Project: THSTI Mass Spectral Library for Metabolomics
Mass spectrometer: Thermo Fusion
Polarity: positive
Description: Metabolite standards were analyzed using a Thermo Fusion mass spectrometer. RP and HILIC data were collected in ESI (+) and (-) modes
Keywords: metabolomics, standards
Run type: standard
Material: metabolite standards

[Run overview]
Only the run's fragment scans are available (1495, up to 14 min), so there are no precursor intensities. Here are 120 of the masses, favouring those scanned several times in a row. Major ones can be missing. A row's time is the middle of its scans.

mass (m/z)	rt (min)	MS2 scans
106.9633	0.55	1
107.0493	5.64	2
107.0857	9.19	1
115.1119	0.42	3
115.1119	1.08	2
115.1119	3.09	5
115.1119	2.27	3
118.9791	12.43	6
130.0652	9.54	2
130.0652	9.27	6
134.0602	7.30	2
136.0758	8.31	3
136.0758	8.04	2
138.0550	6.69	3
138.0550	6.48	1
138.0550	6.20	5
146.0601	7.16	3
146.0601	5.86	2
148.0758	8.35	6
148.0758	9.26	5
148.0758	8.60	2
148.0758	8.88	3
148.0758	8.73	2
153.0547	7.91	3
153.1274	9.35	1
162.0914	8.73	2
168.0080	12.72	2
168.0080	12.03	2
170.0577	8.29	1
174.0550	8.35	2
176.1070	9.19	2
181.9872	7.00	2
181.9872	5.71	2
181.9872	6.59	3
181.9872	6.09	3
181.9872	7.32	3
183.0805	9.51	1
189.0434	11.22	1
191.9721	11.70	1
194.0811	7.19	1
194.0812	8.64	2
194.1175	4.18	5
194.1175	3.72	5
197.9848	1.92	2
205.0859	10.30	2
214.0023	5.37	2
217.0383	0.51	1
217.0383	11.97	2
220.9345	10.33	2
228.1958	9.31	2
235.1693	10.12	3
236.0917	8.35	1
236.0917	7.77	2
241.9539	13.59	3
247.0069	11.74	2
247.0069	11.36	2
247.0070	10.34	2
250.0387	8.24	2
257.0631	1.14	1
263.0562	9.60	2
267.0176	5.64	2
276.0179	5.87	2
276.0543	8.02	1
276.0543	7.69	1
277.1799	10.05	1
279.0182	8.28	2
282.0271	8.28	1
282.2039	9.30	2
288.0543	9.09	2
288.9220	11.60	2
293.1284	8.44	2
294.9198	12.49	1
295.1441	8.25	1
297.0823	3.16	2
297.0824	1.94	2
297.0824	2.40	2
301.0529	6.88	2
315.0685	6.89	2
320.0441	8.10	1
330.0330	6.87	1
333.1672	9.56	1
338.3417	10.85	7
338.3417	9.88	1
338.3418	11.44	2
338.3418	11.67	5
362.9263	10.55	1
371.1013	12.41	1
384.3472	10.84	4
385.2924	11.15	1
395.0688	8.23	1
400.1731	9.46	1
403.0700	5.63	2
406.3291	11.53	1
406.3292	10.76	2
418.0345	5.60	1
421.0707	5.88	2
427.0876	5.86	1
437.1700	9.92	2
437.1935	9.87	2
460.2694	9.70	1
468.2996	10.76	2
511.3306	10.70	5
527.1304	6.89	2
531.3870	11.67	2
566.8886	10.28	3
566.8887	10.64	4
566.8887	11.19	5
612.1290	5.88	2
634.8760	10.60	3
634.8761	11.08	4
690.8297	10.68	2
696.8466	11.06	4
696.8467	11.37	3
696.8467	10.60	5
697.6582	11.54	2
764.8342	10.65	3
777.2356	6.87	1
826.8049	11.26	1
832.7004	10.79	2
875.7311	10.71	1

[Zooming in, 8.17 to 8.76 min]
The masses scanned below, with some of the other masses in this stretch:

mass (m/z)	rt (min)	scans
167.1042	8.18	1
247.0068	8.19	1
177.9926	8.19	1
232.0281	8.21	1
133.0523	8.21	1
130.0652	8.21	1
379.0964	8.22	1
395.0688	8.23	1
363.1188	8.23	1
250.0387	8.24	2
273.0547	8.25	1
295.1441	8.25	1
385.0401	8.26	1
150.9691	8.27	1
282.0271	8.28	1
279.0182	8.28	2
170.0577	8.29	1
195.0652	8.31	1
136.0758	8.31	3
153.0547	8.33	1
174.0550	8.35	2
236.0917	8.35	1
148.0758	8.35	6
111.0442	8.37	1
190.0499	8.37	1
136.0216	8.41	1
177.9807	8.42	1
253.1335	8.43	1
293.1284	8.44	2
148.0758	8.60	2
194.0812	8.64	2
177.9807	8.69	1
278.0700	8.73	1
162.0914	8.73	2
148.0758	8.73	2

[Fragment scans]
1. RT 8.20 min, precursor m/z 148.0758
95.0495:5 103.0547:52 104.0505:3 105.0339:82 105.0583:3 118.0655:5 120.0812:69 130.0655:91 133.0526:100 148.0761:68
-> 3-methyl-2-oxindole, C9H9NO, [M+H]+, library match (level 2). SMILES CC1C(O)=Nc2ccccc21 Regioisomers cannot be ruled out by MS2.
Peak formulas, by exact mass: 148.0761 C9H10NO+ (precursor); 133.0526 C8H7NO+•; 130.0655 C9H8N+ loss of H2O; 120.0812 C8H10N+ loss of CO; 118.0655 C8H8N+ loss of CH2O; 105.0339 C7H5O+ loss of C2H5N; 103.0547 C8H7+ loss of CH3NO

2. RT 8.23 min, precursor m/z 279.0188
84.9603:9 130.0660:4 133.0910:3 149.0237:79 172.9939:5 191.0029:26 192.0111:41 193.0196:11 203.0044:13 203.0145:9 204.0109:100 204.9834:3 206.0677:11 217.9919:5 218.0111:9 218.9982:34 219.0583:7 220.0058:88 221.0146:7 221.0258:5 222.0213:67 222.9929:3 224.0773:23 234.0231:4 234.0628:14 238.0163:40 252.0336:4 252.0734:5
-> Precursor loses C2H4O2 to 218.9982, C3H2O3 to 193.0196. Ranked ion formulas (unconfirmed): C10H7N4O4S+ 0.18.

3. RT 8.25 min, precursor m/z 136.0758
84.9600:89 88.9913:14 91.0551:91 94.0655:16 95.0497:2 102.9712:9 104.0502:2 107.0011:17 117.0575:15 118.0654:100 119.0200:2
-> Ion formula C8H10NO+; adduct and structure open. Confidence 1.00.
Peak formulas, by exact mass: 118.0654 C8H8N+ loss of H2O; 117.0575 C8H7N+•; 94.0655 C6H8N+ loss of C2H2O; 91.0551 C7H7+ loss of CH3NO

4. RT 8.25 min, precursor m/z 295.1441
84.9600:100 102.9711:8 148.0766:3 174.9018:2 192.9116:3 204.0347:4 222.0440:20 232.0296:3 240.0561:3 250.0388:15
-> Tentative composition C18H19N2O2+. Another ion of the same compound would help confirm this. Some main peaks are unassigned, so the spectrum may be mixed.

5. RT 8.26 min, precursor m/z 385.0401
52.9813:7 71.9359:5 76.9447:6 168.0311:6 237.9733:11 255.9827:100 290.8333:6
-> Reads as inorganic or metal-containing ion. Confidence 0.65.

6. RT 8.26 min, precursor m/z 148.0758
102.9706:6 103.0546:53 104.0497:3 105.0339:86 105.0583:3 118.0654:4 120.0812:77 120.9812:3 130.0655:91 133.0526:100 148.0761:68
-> 3-methyl-2-oxindole, C9H9NO, [M+H]+, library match (level 2). SMILES CC1C(O)=Nc2ccccc21.
Peak formulas, by exact mass: 148.0761 C9H10NO+ (precursor); 133.0526 C8H7NO+•; 130.0655 C9H8N+ loss of H2O; 120.0812 C8H10N+ loss of CO; 118.0654 C8H8N+ loss of CH2O; 105.0339 C7H5O+ loss of C2H5N; 103.0546 C8H7+ loss of CH3NO

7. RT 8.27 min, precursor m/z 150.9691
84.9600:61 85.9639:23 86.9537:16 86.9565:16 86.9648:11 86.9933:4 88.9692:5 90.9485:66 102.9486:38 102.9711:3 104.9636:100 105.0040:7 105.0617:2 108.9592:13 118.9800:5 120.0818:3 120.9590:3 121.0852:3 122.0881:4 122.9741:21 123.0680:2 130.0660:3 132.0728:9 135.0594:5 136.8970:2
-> Reads as inorganic or metal-containing ion. Confidence 0.80.

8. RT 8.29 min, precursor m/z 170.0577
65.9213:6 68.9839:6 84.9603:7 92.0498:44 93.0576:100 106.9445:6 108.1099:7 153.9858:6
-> Elutes with scan 1, and the two masses fit one molecule, C9H9NO, as [M+H]+ there and [M+Na]+ here. Tentatively 3-methyl-2-oxindole, CC1C(O)=Nc2ccccc21 (C9H9NO, [M+Na]+). Another ion of the same compound would help confirm this. Confidence 0.59.
Peak formulas, by exact mass: 93.0576 C6H7N+•; 92.0498 C6H6N+ loss of C3H3NaO

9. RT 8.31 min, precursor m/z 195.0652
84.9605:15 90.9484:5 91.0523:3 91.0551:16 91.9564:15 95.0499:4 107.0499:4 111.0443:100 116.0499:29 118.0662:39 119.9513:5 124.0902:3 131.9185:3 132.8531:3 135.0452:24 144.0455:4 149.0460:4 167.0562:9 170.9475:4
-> Ion formula C10H11O4+; adduct and structure open. Confidence 0.97.
Peak formulas, by exact mass: 135.0452 C8H7O2+ loss of C2H4O2; 111.0443 C6H7O2+ loss of C4H4O2; 91.0551 C7H7+

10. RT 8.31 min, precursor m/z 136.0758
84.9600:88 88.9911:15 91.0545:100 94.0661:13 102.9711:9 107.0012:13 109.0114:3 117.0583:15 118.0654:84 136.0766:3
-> Ion formula C8H10NO+; adduct and structure open. Confidence 1.00.
Peak formulas, by exact mass: 136.0766 C8H10NO+ (precursor); 118.0654 C8H8N+ loss of H2O; 117.0583 C8H7N+•; 94.0661 C6H8N+ loss of C2H2O; 91.0545 C7H7+ loss of CH3NO

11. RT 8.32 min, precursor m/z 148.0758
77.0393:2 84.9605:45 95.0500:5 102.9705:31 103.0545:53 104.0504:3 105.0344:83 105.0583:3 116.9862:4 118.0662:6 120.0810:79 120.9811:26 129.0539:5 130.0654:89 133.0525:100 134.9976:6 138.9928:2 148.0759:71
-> 3-methyl-2-oxindole, C9H9NO, [M+H]+, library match (level 2). SMILES CC1C(O)=Nc2ccccc21 Could also be Cc1c(O)[nH]c2ccccc12.
Peak formulas, by exact mass: 148.0759 C9H10NO+ (precursor); 133.0525 C8H7NO+•; 130.0654 C9H8N+ loss of H2O; 120.0810 C8H10N+ loss of CO; 118.0662 C8H8N+ loss of CH2O; 105.0344 C7H5O+ loss of C2H5N; 103.0545 C8H7+ loss of CH3NO

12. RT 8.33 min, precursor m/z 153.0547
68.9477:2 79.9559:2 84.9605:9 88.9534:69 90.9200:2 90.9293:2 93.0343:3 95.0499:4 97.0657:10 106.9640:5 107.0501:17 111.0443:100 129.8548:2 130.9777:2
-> C8H9O3+; most likely C8H8O3 as [M+H]+. No structure assigned. Confidence 0.82.
Structure candidates for C8H8O3 [M+H]+, most likely first: Vanillin, COc1cc(C=O)ccc1O (0.09); Ortho-Vanillin, COc1cccc(C=O)c1O (0.05); 3',4'-Dihydroxyacetophenone, CC(=O)c1ccc(O)c(O)c1 (0.04); something else (0.82)
Peak formulas, by exact mass: 111.0443 C6H7O2+ loss of C2H2O; 107.0501 C7H7O+ loss of CH2O2; 97.0657 C6H9O+ loss of C2O2

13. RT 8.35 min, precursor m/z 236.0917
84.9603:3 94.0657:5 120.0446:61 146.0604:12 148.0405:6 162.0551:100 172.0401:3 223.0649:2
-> C12H14NO4+; most likely C12H13NO4 as [M+H]+. No structure assigned. Confidence 0.94.
Structure candidates for C12H13NO4 [M+H]+, most likely first: CCOC(=O)C(=O)C=C(O)c1ccccc1N (in silico) (0.21); something else (0.79)
Peak formulas, by exact mass: 162.0551 C9H8NO2+ loss of C3H6O2; 148.0405 C8H6NO2+ loss of C4H8O2; 146.0604 C9H8NO+ loss of C3H6O3; 120.0446 C7H6NO+; 94.0657 C6H8N+

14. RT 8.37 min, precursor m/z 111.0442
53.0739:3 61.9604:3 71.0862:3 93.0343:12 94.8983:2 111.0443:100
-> C6H7O2+; most likely C6H6O2 as [M+H]+. No structure assigned. Confidence 0.83.
Peak formulas, by exact mass: 111.0443 C6H7O2+ (precursor); 93.0343 C6H5O+ loss of H2O

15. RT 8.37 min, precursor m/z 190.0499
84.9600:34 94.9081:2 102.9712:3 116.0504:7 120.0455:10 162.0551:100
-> C10H8NO3+; most likely C10H7NO3 as [M+H]+. No structure assigned. Confidence 0.98.
Structure candidates for C10H7NO3 [M+H]+, most likely first: Kynurenic acid, O=C(O)c1cc(=O)c2ccccc2[nH]1 (0.37); something else (0.63)
Peak formulas, by exact mass: 162.0551 C9H8NO2+ loss of CO; 120.0455 C7H6NO+ loss of C3H2O2; 116.0504 C8H6N+ loss of C2H2O3

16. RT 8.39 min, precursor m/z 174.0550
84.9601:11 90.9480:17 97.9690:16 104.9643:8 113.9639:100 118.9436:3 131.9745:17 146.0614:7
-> Tentative composition C10H8NO2+. This spectrum alone may not be enough to confirm it. Some main peaks are unassigned, so the spectrum may be mixed.

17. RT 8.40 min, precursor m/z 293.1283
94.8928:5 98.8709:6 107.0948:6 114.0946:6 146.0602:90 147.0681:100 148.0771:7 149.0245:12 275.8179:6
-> Tentative composition C18H17N2O2+. Confidence 0.80.
Peak formulas, by exact mass: 148.0771 C9H10NO+; 147.0681 C9H9NO+•; 146.0602 C9H8NO+

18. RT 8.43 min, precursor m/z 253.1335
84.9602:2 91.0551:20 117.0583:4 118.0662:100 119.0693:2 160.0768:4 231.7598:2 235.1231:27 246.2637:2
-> C16H17N2O+; most likely C16H16N2O as [M+H]+. No structure assigned. Confidence 0.95.
Peak formulas, by exact mass: 235.1231 C16H15N2+ loss of H2O; 118.0662 C8H8N+; 91.0551 C7H7+

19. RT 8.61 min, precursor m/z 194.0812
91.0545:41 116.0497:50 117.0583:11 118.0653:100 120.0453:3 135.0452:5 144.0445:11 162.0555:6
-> C10H12NO3+; most likely C10H11NO3 as [M+H]+. No structure assigned. Confidence 0.94.
Peak formulas, by exact mass: 162.0555 C9H8NO2+ loss of CH4O; 144.0445 C9H6NO+; 135.0452 C8H7O2+ loss of C2H5NO; 118.0653 C8H8N+ loss of C2H4O3; 117.0583 C8H7N+•; 116.0497 C8H6N+ loss of C2H6O3; 91.0545 C7H7+

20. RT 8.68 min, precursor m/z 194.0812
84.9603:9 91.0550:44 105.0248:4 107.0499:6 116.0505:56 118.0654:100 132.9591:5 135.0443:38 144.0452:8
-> C10H12NO3+; most likely C10H11NO3 as [M+H]+. No structure assigned. Confidence 0.94.
Peak formulas, by exact mass: 144.0452 C9H6NO+; 135.0443 C8H7O2+ loss of C2H5NO; 118.0654 C8H8N+ loss of C2H4O3; 116.0505 C8H6N+ loss of C2H6O3; 107.0499 C7H7O+ loss of C3H5NO2; 91.0550 C7H7+

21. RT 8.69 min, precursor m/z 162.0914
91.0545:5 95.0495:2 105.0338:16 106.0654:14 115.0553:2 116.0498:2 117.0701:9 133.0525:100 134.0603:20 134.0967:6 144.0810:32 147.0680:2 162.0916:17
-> C10H12NO+; most likely C10H11NO as [M+H]+. No structure assigned. Confidence 0.91.
Peak formulas, by exact mass: 162.0916 C10H12NO+ (precursor); 144.0810 C10H10N+ loss of H2O; 134.0967 C9H12N+ loss of CO; 134.0603 C8H8NO+ loss of C2H4; 133.0525 C8H7NO+•; 117.0701 C9H9+ loss of CH3NO; 106.0654 C7H8N+ loss of C3H4O; 105.0338 C7H5O+ loss of C3H7N; 91.0545 C7H7+ loss of C3H5NO

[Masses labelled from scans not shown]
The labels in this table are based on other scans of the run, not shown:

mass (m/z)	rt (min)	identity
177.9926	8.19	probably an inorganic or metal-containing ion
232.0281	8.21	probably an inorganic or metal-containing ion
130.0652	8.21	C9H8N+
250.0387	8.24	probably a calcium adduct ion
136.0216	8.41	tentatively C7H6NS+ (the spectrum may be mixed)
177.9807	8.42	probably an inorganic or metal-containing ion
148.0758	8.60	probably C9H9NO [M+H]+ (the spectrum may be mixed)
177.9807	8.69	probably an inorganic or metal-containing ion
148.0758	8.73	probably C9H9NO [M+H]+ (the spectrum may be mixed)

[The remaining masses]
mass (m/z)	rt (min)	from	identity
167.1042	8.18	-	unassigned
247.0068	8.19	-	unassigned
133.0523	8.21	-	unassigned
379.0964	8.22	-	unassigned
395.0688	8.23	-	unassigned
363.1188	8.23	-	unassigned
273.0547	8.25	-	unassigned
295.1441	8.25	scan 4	tentatively C18H19N2O2+ (the spectrum may be mixed)
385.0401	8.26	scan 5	probably an inorganic or metal-containing ion
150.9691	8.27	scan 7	probably an inorganic or metal-containing ion
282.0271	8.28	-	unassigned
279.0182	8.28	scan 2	unassigned
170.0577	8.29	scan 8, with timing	probably [M+Na]+ of the molecule that gives 148.0758 (putatively 3-methyl-2-oxindole)
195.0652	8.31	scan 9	C10H11O4+
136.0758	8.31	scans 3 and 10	C8H10NO+
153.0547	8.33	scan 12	probably C8H8O3 [M+H]+
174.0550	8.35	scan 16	tentatively C10H8NO2+ (the spectrum may be mixed)
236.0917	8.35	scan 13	probably C12H13NO4 [M+H]+
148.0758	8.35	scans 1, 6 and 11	putatively 3-methyl-2-oxindole, C9H9NO [M+H]+
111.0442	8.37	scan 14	probably C6H6O2 [M+H]+
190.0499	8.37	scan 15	probably C10H7NO3 [M+H]+
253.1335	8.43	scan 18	probably C16H16N2O [M+H]+
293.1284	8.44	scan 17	tentatively C18H17N2O2+
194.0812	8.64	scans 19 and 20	probably C10H11NO3 [M+H]+
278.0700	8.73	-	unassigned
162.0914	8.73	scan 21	probably C10H11NO [M+H]+

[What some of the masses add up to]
- At 8.35 min, 2 masses probably come from one molecule, putatively 3-methyl-2-oxindole (C9H9NO): 148.0758 [M+H]+ and 170.0577 [M+Na]+.